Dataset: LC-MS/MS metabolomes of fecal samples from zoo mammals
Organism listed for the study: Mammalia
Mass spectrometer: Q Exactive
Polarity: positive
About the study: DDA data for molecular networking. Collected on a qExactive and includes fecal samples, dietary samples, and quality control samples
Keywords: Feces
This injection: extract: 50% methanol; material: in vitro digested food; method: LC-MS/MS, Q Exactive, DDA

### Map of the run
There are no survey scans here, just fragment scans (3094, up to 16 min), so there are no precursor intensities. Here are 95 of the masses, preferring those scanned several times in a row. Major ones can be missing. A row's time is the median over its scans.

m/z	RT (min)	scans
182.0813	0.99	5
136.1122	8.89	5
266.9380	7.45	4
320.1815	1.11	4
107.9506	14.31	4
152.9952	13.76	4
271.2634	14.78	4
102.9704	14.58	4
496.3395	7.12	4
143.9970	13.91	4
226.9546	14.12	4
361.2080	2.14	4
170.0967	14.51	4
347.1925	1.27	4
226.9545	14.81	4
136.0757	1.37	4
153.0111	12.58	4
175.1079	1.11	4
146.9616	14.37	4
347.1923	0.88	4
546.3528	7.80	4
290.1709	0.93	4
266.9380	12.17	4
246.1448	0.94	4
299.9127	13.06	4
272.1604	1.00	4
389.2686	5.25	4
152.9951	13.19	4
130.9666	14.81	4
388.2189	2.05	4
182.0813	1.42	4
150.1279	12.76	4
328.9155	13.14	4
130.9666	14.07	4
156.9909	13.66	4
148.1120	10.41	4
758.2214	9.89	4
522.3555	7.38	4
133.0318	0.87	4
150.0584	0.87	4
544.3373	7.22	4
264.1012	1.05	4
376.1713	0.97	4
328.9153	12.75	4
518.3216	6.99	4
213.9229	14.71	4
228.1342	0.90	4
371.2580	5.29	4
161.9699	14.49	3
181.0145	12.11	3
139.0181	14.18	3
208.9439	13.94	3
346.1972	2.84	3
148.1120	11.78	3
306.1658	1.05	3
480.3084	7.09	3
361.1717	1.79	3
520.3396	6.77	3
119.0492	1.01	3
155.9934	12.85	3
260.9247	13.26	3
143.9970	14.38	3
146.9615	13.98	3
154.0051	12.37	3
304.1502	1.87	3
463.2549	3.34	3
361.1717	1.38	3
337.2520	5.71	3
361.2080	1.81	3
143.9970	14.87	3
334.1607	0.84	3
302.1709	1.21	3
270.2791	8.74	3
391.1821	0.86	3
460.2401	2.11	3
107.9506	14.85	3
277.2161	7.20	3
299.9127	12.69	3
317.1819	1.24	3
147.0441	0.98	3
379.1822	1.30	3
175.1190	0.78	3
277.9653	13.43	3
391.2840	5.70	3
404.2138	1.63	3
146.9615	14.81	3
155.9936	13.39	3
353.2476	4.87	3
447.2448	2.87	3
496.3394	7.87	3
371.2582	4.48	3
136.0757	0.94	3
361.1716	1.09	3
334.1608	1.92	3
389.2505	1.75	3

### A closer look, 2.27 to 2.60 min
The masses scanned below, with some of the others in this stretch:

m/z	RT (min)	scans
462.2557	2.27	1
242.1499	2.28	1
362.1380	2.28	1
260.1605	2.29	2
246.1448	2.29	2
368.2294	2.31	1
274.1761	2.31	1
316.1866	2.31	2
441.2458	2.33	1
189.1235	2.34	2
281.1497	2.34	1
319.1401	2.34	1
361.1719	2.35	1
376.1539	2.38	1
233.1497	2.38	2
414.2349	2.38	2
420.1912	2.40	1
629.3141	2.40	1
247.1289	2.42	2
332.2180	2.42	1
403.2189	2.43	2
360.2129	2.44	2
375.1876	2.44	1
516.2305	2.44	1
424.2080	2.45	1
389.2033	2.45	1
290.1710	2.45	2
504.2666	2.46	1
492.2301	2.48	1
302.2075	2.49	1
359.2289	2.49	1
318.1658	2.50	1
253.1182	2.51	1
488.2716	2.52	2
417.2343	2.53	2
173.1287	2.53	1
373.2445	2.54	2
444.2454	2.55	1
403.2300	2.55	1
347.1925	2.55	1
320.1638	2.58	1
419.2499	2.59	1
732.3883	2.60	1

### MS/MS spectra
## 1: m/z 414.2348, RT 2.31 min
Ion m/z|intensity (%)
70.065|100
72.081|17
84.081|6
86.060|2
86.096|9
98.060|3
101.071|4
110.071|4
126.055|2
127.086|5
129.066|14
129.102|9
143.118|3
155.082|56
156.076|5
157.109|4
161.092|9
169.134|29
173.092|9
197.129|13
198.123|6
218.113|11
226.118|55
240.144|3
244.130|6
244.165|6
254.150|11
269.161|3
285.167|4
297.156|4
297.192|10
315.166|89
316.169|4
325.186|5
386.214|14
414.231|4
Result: Ion C18H32N5O6+, likely [M+H]+ of C18H31N5O6; structure open. Class: Polypeptides.
Possible structures for C18H31N5O6 [M+H]+ (probability): CC(NC(=O)C(C)NC(=O)CNC(=O)C1CCCN1C(=O)C(N)C(C)C)C(=O)O (in silico) (19%); something else (81%)
Fragment ions: 70.065: C4H8N+; 72.081: C4H10N+; 84.081: C5H10N+; 86.096: C5H12N+; 101.071: C4H9N2O+; 127.086: C6H11N2O+; 129.066: C5H9N2O2+; 129.102: C6H13N2O+; 155.082: C7H11N2O2+; 156.076: C6H10N3O2+; 157.109: C6H13N4O+; 161.092: C6H13N2O3+; 169.134: C9H17N2O+; 173.092: C7H13N2O3+; 197.129: C10H17N2O2+; 198.123: C9H16N3O2+; 218.113: C8H16N3O4+; 226.118: C10H16N3O3+; 244.165: C11H22N3O3+; 254.150: C12H20N3O3+; 297.156: C13H21N4O4+; 297.192: C14H25N4O3+; 315.166: C13H23N4O5+ loss of C5H9NO; 325.186: C15H25N4O4+ loss of C3H7NO2; 414.231: precursor

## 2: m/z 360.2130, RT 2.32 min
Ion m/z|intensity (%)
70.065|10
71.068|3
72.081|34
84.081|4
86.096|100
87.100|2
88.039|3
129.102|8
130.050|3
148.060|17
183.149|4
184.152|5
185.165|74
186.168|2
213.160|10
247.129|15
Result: Ion C16H30N3O6+, likely [M+H]+ of C16H29N3O6; structure open. Class: Polypeptides.
Possible structures for C16H29N3O6 [M+H]+ (probability): Ile-Val-Glu, CCC(C)C(N)C(=O)NC(C(=O)NC(CCC(=O)O)C(=O)O)C(C)C (48%); Leu-Val-Glu, CC(C)CC(N)C(=O)NC(C(=O)NC(CCC(=O)O)C(=O)O)C(C)C (6%); Val-Ile-Glu, CCC(C)C(NC(=O)C(N)C(C)C)C(=O)NC(CCC(=O)O)C(=O)O (4%); something else (42%)
Fragment ions: 70.065: C4H8N+; 72.081: C4H10N+; 84.081: C5H10N+; 86.096: C5H12N+; 129.102: C6H13N2O+; 148.060: C5H10NO4+; 183.149: C10H19N2O+; 185.165: C10H21N2O+; 213.160: C11H21N2O2+; 247.129: C10H19N2O5+

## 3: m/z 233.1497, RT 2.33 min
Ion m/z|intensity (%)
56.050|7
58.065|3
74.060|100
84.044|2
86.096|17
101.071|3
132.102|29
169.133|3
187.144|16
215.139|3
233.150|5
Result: Ion C10H21N2O4+, likely [M+H]+ of C10H20N2O4; structure open. Class: Carboxylic acids and derivatives.
Fragment ions: 56.050: C3H6N+; 74.060: C3H8NO+; 86.096: C5H12N+; 132.102: C6H14NO2+; 187.144: C9H19N2O2+ loss of CH2O2; 233.150: precursor

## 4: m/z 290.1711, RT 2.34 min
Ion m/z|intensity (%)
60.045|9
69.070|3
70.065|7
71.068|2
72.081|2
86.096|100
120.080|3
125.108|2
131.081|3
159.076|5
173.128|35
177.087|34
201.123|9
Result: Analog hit: Leu-Glu | CC(C)CC(N)C(=O)NC(CCC(=O)O)C(=O)O | [M+H]+ | delta +29.0265 | +CH3N. Likely C12H23N3O5, observed as [M+H]+. Treat the relationship as a lead only.
Fragment ions: 60.045: C2H6NO+; 69.070: C5H9+; 70.065: C4H8N+; 72.081: C4H10N+; 86.096: C5H12N+; 131.081: C5H11N2O2+; 159.076: C6H11N2O3+; 177.087: C6H13N2O4+

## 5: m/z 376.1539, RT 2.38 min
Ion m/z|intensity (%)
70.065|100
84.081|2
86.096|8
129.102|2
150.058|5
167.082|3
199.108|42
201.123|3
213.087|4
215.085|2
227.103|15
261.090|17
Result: Ion C15H26N3O6S+, likely [M+H]+ of C15H25N3O6S; structure open. Class: Carboxylic acids and derivatives.
Possible structures for C15H25N3O6S [M+H]+ (probability): Pro-Glu-Met, CSCCC(NC(=O)C(CCC(=O)O)NC(=O)C1CCCN1)C(=O)O (48%); something else (52%)
Fragment ions: 70.065: C4H8N+; 86.096: C5H12N+; 150.058: C5H12NO2S+; 199.108: C9H15N2O3+; 227.103: C10H15N2O4+; 261.090: C10H17N2O4S+

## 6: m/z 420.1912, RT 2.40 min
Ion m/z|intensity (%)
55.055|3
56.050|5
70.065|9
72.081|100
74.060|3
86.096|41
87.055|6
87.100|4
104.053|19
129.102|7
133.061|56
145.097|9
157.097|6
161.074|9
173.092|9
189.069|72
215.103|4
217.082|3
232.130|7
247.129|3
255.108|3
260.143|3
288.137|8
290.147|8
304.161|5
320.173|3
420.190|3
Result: Ion C16H30N5O6S+, likely [M+H]+ of C16H29N5O6S; structure open.
Possible structures for C16H29N5O6S [M+H]+ (probability): CSCCC(N)C(=O)NCC(=O)NC(C(=O)NC(CC(N)=O)C(=O)O)C(C)C (in silico) (6%); CSCCC(NC(=O)CN)C(=O)NC(C(=O)NC(CC(N)=O)C(=O)O)C(C)C (in silico) (4%); CSCCC(NC(=O)CNC(=O)C(N)C(C)C)C(=O)NC(CC(N)=O)C(=O)O (in silico) (3%); something else (87%)
Fragment ions: 56.050: C3H6N+; 70.065: C4H8N+; 72.081: C4H10N+; 86.096: C5H12N+; 87.055: C3H7N2O+; 104.053: C4H10NS+; 129.102: C6H13N2O+; 133.061: C4H9N2O3+; 145.097: C6H13N2O2+; 157.097: C7H13N2O2+; 161.074: C6H13N2OS+; 173.092: C7H13N2O3+; 215.103: C9H15N2O4+; 232.130: C9H18N3O4+; 288.137: C12H22N3O3S+; 304.161: C11H22N5O5+; 420.190: precursor

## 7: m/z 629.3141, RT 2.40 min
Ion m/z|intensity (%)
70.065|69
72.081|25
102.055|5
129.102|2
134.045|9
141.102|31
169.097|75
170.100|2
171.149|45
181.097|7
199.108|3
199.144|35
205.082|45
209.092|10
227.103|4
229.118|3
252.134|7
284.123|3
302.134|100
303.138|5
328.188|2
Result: Formula candidates: C27H45N6O11+, score 0.56. The first would be C27H44N6O11 as [M+H]+. Assuming C27H45N6O11+: fragments: 302.134 C12H20N3O6+, 252.134 C12H18N3O3+, 209.092 C10H13N2O3+, 205.082 C7H13N2O5+, 199.144 C10H19N2O2+, 181.097 C9H13N2O2+, 171.149 C9H19N2O+, 169.097 C8H13N2O2+, 141.102 C7H13N2O+, 134.045 C4H8NO4+, 102.055 C4H8NO2+, 72.081 C4H10N+, 70.065 C4H8N+. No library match.

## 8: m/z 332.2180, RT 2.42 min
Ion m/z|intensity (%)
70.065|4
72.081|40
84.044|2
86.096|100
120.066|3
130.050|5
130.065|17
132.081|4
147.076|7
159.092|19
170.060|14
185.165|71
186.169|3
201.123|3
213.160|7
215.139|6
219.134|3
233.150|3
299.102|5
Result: Ion C15H30N3O5+, likely [M+H]+ of C15H29N3O5; structure open.
Fragment ions: 72.081: C4H10N+; 86.096: C5H12N+; 130.050: C5H8NO3+; 130.065: C9H8N+; 147.076: C5H11N2O3+; 159.092: C10H11N2+; 170.060: C11H8NO+; 185.165: C10H21N2O+; 213.160: C11H21N2O2+; 215.139: C10H19N2O3+

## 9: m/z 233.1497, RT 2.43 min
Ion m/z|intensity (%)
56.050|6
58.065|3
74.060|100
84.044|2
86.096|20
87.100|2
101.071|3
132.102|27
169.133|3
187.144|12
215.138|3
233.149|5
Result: Ion C10H21N2O4+, likely [M+H]+ of C10H20N2O4; structure open. Class: Carboxylic acids and derivatives.
Fragment ions: 56.050: C3H6N+; 74.060: C3H8NO+; 86.096: C5H12N+; 132.102: C6H14NO2+; 187.144: C9H19N2O2+ loss of CH2O2; 233.149: precursor

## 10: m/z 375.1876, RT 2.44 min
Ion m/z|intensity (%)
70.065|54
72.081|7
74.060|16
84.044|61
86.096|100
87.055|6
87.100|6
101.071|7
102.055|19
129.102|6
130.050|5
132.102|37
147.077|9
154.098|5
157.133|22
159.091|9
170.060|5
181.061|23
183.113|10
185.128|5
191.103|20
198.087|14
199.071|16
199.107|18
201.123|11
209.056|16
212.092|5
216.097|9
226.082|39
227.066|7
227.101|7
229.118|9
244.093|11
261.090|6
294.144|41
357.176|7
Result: Ion C15H27N4O7+, likely [M+H]+ of C15H26N4O7; structure open. Class: Polypeptides.
Fragment ions: 70.065: C4H8N+; 72.081: C4H10N+; 74.060: C3H8NO+; 84.044: C4H6NO+; 86.096: C5H12N+; 87.055: C3H7N2O+; 101.071: C4H9N2O+; 102.055: C4H8NO2+; 129.102: C6H13N2O+; 130.050: C5H8NO3+; 132.102: C6H14NO2+; 147.077: C5H11N2O3+; 154.098: C7H12N3O+; 157.133: C8H17N2O+; 159.091: C10H11N2+; 170.060: C11H8NO+; 181.061: C8H9N2O3+; 183.113: C9H15N2O2+; 185.128: C9H17N2O2+; 191.103: C7H15N2O4+; 198.087: C8H12N3O3+; 199.071: C8H11N2O4+; 199.107: C9H15N2O3+; 201.123: C9H17N2O3+; 212.092: C10H14NO4+; 216.097: C8H14N3O4+; 226.082: C9H12N3O4+; 227.066: C9H11N2O5+; 229.118: C10H17N2O4+; 244.093: C9H14N3O5+; 294.144: C14H20N3O4+; 357.176: C15H25N4O6+ loss of H2O

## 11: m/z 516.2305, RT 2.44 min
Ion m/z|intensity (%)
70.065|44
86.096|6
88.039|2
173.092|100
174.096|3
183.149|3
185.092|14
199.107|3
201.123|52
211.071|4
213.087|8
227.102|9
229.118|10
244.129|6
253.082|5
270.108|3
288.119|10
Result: Ion formula probably C21H34N5O10+. Another ion of the same compound would help confirm this.
Fragment ions: 70.065: C4H8N+; 86.096: C5H12N+; 173.092: C7H13N2O3+; 185.092: C8H13N2O3+; 201.123: C9H17N2O3+; 213.087: C9H13N2O4+; 227.102: C10H15N2O4+; 229.118: C10H17N2O4+; 244.129: C10H18N3O4+; 253.082: C11H13N2O5+; 288.119: C11H18N3O6+

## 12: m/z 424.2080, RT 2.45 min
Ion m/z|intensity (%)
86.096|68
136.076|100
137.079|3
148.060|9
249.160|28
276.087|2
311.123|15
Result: Ion C20H30N3O7+, likely [M+H]+ of C20H29N3O7; structure open.
Possible structures for C20H29N3O7 [M+H]+ (probability): Tyr-Leu-Glu, CC(C)CC(NC(=O)C(N)Cc1ccc(O)cc1)C(=O)NC(CCC(=O)O)C(=O)O (49%); Tyr-Ile-Glu, CCC(C)C(NC(=O)C(N)Cc1ccc(O)cc1)C(=O)NC(CCC(=O)O)C(=O)O (5%); something else (46%)
Fragment ions: 86.096: C5H12N+; 136.076: C8H10NO+; 148.060: C5H10NO4+; 249.160: C14H21N2O2+; 311.123: C14H19N2O6+

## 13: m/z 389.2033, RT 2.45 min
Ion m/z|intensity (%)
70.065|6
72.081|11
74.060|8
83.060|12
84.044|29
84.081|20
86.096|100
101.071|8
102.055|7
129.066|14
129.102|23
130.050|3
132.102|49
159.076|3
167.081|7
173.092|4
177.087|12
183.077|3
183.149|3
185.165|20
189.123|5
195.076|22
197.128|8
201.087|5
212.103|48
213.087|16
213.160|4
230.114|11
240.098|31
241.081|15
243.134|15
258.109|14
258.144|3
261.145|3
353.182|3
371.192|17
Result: Ion formula probably C16H29N4O7+. This spectrum alone may not be enough to confirm it.
Fragment ions: 70.065: C4H8N+; 72.081: C4H10N+; 74.060: C3H8NO+; 83.060: C4H7N2+; 84.044: C4H6NO+; 84.081: C5H10N+; 86.096: C5H12N+; 101.071: C4H9N2O+; 102.055: C4H8NO2+; 129.066: C5H9N2O2+; 129.102: C6H13N2O+; 132.102: C6H14NO2+; 167.081: C8H11N2O2+; 177.087: C6H13N2O4+; 185.165: C10H21N2O+; 189.123: C8H17N2O3+; 195.076: C9H11N2O3+; 197.128: C10H17N2O2+; 201.087: C8H13N2O4+; 212.103: C9H14N3O3+; 213.087: C9H13N2O4+; 213.160: C11H21N2O2+; 230.114: C9H16N3O4+; 240.098: C10H14N3O4+; 241.081: C10H13N2O5+; 243.134: C11H19N2O4+; 258.109: C10H16N3O5+; 371.192: C16H27N4O6+ loss of H2O

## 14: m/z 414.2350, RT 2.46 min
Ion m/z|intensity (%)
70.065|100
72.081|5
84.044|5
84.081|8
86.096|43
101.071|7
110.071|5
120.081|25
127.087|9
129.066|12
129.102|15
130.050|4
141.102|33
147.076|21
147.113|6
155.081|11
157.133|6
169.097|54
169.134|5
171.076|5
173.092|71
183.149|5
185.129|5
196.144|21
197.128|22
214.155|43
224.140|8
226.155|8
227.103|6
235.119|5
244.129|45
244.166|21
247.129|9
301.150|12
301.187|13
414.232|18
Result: Ion C18H32N5O6+, likely [M+H]+ of C18H31N5O6; structure open.
Fragment ions: 70.065: C4H8N+; 72.081: C4H10N+; 84.044: C4H6NO+; 84.081: C5H10N+; 86.096: C5H12N+; 101.071: C4H9N2O+; 110.071: C5H8N3+; 120.081: C8H10N+; 127.087: C6H11N2O+; 129.066: C5H9N2O2+; 129.102: C6H13N2O+; 130.050: C5H8NO3+; 141.102: C7H13N2O+; 147.076: C5H11N2O3+; 147.113: C6H15N2O2+; 155.081: C7H11N2O2+; 157.133: C8H17N2O+; 169.097: C8H13N2O2+; 169.134: C9H17N2O+; 171.076: C7H11N2O3+; 173.092: C7H13N2O3+; 183.149: C10H19N2O+; 185.129: C9H17N2O2+; 196.144: C10H18N3O+; 197.128: C10H17N2O2+; 214.155: C10H20N3O2+; 224.140: C11H18N3O2+; 226.155: C11H20N3O2+; 227.103: C10H15N2O4+; 244.129: C10H18N3O4+; 244.166: C11H22N3O3+; 247.129: C10H19N2O5+; 301.150: C12H21N4O5+; 301.187: C13H25N4O4+; 414.232: precursor

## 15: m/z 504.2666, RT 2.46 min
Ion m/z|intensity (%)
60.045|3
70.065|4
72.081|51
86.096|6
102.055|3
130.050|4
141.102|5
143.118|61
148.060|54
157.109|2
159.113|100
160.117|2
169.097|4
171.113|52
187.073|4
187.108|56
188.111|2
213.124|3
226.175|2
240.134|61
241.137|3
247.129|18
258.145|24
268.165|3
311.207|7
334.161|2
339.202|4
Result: Ion formula probably C21H38N5O9+.
Fragment ions: 72.081: C4H10N+; 86.096: C5H12N+; 130.050: C5H8NO3+; 141.102: C7H13N2O+; 143.118: C7H15N2O+; 148.060: C5H10NO4+; 159.113: C7H15N2O2+; 171.113: C8H15N2O2+; 187.108: C8H15N2O3+; 240.134: C11H18N3O3+; 247.129: C10H19N2O5+; 258.145: C11H20N3O4+; 311.207: C15H27N4O3+

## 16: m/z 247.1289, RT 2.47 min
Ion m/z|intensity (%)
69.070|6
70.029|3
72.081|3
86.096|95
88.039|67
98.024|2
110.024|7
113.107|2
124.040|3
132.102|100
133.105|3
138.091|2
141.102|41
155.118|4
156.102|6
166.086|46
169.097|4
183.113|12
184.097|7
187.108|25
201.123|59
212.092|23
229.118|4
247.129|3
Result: Neutral formula C10H18N2O5 ([M+H]+); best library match aspartylleucine, SMILES CC(C)CC(NC(=O)C(N)CC(=O)O)C(=O)O. A positional isomer or stereoisomer could give the same spectrum. Compound class: Organic acids and derivatives / Carboxylic acids and derivatives.
Fragment ions: 69.070: C5H9+; 70.029: C3H4NO+; 72.081: C4H10N+; 86.096: C5H12N+; 88.039: C3H6NO2+; 98.024: C4H4NO2+; 110.024: C5H4NO2+; 113.107: C6H13N2+; 124.040: C6H6NO2+; 132.102: C6H14NO2+; 141.102: C7H13N2O+; 155.118: C8H15N2O+ loss of C2H4O4; 156.102: C8H14NO2+ loss of C2H5NO3; 166.086: C9H12NO2+; 169.097: C8H13N2O2+ loss of C2H6O3; 183.113: C9H15N2O2+ loss of CH2O2 + H2O; 184.097: C9H14NO3+ loss of CH5NO2; 187.108: C8H15N2O3+ loss of C2H4O2; 201.123: C9H17N2O3+ loss of CH2O2; 212.092: C10H14NO4+ loss of H2O + NH3; 229.118: C10H17N2O4+ loss of H2O; 247.129: precursor

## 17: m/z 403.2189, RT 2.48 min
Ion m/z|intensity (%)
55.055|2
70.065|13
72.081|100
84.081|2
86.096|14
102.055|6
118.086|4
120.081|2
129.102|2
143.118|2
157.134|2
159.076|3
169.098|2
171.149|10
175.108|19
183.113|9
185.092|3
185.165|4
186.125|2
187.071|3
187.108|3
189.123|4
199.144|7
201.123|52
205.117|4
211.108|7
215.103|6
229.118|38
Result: Ion C17H31N4O7+, likely [M+H]+ of C17H30N4O7; structure open. Class: Polypeptides.
Fragment ions: 70.065: C4H8N+; 72.081: C4H10N+; 86.096: C5H12N+; 102.055: C4H8NO2+; 171.149: C9H19N2O+; 175.108: C7H15N2O3+; 183.113: C9H15N2O2+; 185.165: C10H21N2O+; 189.123: C8H17N2O3+; 199.144: C10H19N2O2+; 201.123: C9H17N2O3+; 211.108: C10H15N2O3+; 215.103: C9H15N2O4+; 229.118: C10H17N2O4+

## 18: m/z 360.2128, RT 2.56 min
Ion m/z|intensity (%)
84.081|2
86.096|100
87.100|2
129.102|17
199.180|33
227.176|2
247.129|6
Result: Ion C16H30N3O6+, likely [M+H]+ of C16H29N3O6; structure open.
Possible structures for C16H29N3O6 [M+H]+ (probability): Ile-Ile-Asp, CCC(C)C(N)C(=O)NC(C(=O)NC(CC(=O)O)C(=O)O)C(C)CC (11%); Ile-Leu-Asp, CCC(C)C(N)C(=O)NC(CC(C)C)C(=O)NC(CC(=O)O)C(=O)O (9%); Leu-Ile-Asp, CCC(C)C(NC(=O)C(N)CC(C)C)C(=O)NC(CC(=O)O)C(=O)O (8%); Leu-Leu-Asp, CC(C)CC(N)C(=O)NC(CC(C)C)C(=O)NC(CC(=O)O)C(=O)O (6%); something else (66%)
Fragment ions: 86.096: C5H12N+; 129.102: C6H13N2O+; 199.180: C11H23N2O+; 247.129: C10H19N2O5+

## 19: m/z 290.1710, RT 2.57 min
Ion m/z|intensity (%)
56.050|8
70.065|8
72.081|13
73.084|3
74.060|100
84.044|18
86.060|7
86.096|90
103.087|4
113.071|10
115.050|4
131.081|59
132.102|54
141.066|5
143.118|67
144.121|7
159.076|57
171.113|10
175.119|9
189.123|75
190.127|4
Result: Ion C12H24N3O5+, likely [M+H]+ of C12H23N3O5; structure open. Class: Carboxylic acids and derivatives.
Possible structures for C12H23N3O5 [M+H]+ (probability): Thr-Gly-Leu, CC(C)CC(NC(=O)CNC(=O)C(N)C(C)O)C(=O)O (29%); Thr-Gly-Ile, CCC(C)C(NC(=O)CNC(=O)C(N)C(C)O)C(=O)O (13%); something else (58%)
Fragment ions: 56.050: C3H6N+; 70.065: C4H8N+; 72.081: C4H10N+; 74.060: C3H8NO+; 84.044: C4H6NO+; 86.060: C4H8NO+; 86.096: C5H12N+; 103.087: C4H11N2O+; 113.071: C5H9N2O+; 115.050: C4H7N2O2+; 131.081: C5H11N2O2+; 132.102: C6H14NO2+; 141.066: C6H9N2O2+; 143.118: C7H15N2O+; 159.076: C6H11N2O3+; 171.113: C8H15N2O2+; 189.123: C8H17N2O3+

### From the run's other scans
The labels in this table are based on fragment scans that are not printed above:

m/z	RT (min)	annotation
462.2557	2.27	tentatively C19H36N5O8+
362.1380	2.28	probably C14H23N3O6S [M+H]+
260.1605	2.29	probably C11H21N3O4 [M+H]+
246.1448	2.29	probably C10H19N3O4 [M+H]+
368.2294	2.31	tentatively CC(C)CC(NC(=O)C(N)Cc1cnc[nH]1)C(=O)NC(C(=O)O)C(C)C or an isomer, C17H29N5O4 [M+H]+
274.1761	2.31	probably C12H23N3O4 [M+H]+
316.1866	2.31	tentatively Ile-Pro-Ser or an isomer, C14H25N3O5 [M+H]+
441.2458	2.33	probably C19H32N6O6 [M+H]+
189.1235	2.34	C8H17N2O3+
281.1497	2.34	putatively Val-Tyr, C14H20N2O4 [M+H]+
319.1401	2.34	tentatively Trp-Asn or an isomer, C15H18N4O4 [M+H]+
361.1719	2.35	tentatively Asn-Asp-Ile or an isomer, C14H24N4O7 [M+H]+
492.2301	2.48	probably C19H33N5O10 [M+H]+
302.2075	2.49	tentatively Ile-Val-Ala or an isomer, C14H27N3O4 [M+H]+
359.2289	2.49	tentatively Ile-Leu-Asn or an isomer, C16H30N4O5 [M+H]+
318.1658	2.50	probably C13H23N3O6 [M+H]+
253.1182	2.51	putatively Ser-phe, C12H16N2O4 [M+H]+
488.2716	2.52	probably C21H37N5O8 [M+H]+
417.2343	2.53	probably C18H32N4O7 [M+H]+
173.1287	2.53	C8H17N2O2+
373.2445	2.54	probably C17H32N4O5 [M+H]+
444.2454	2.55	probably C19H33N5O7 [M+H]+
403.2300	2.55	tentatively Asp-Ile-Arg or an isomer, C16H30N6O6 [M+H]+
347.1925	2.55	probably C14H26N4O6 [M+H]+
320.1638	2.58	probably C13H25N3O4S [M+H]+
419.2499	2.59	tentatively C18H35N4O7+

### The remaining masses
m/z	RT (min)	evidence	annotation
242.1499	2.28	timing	probably [M+H-H2O]+ of the molecule that gives 260.1605 (C11H21N3O4)
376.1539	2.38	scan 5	probably C15H25N3O6S [M+H]+
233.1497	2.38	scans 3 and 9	probably C10H20N2O4 [M+H]+
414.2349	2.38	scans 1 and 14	probably C18H31N5O6 [M+H]+
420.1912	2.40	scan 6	probably C16H29N5O6S [M+H]+
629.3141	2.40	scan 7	not assigned
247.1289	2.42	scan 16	putatively aspartylleucine or an isomer, C10H18N2O5 [M+H]+
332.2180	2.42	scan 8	probably C15H29N3O5 [M+H]+
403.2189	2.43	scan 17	probably C17H30N4O7 [M+H]+
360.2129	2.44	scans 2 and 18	probably C16H29N3O6 [M+H]+
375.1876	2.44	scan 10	probably C15H26N4O7 [M+H]+
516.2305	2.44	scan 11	tentatively C21H34N5O10+
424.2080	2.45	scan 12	probably C20H29N3O7 [M+H]+
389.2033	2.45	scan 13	tentatively C16H29N4O7+
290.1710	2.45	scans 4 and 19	probably C12H23N3O5 [M+H]+
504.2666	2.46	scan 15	tentatively C21H38N5O9+
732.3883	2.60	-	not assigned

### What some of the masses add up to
- At 2.29 min, 2 masses probably come from one molecule, C11H21N3O4: 260.1605 [M+H]+ and 242.1499 [M+H-H2O]+.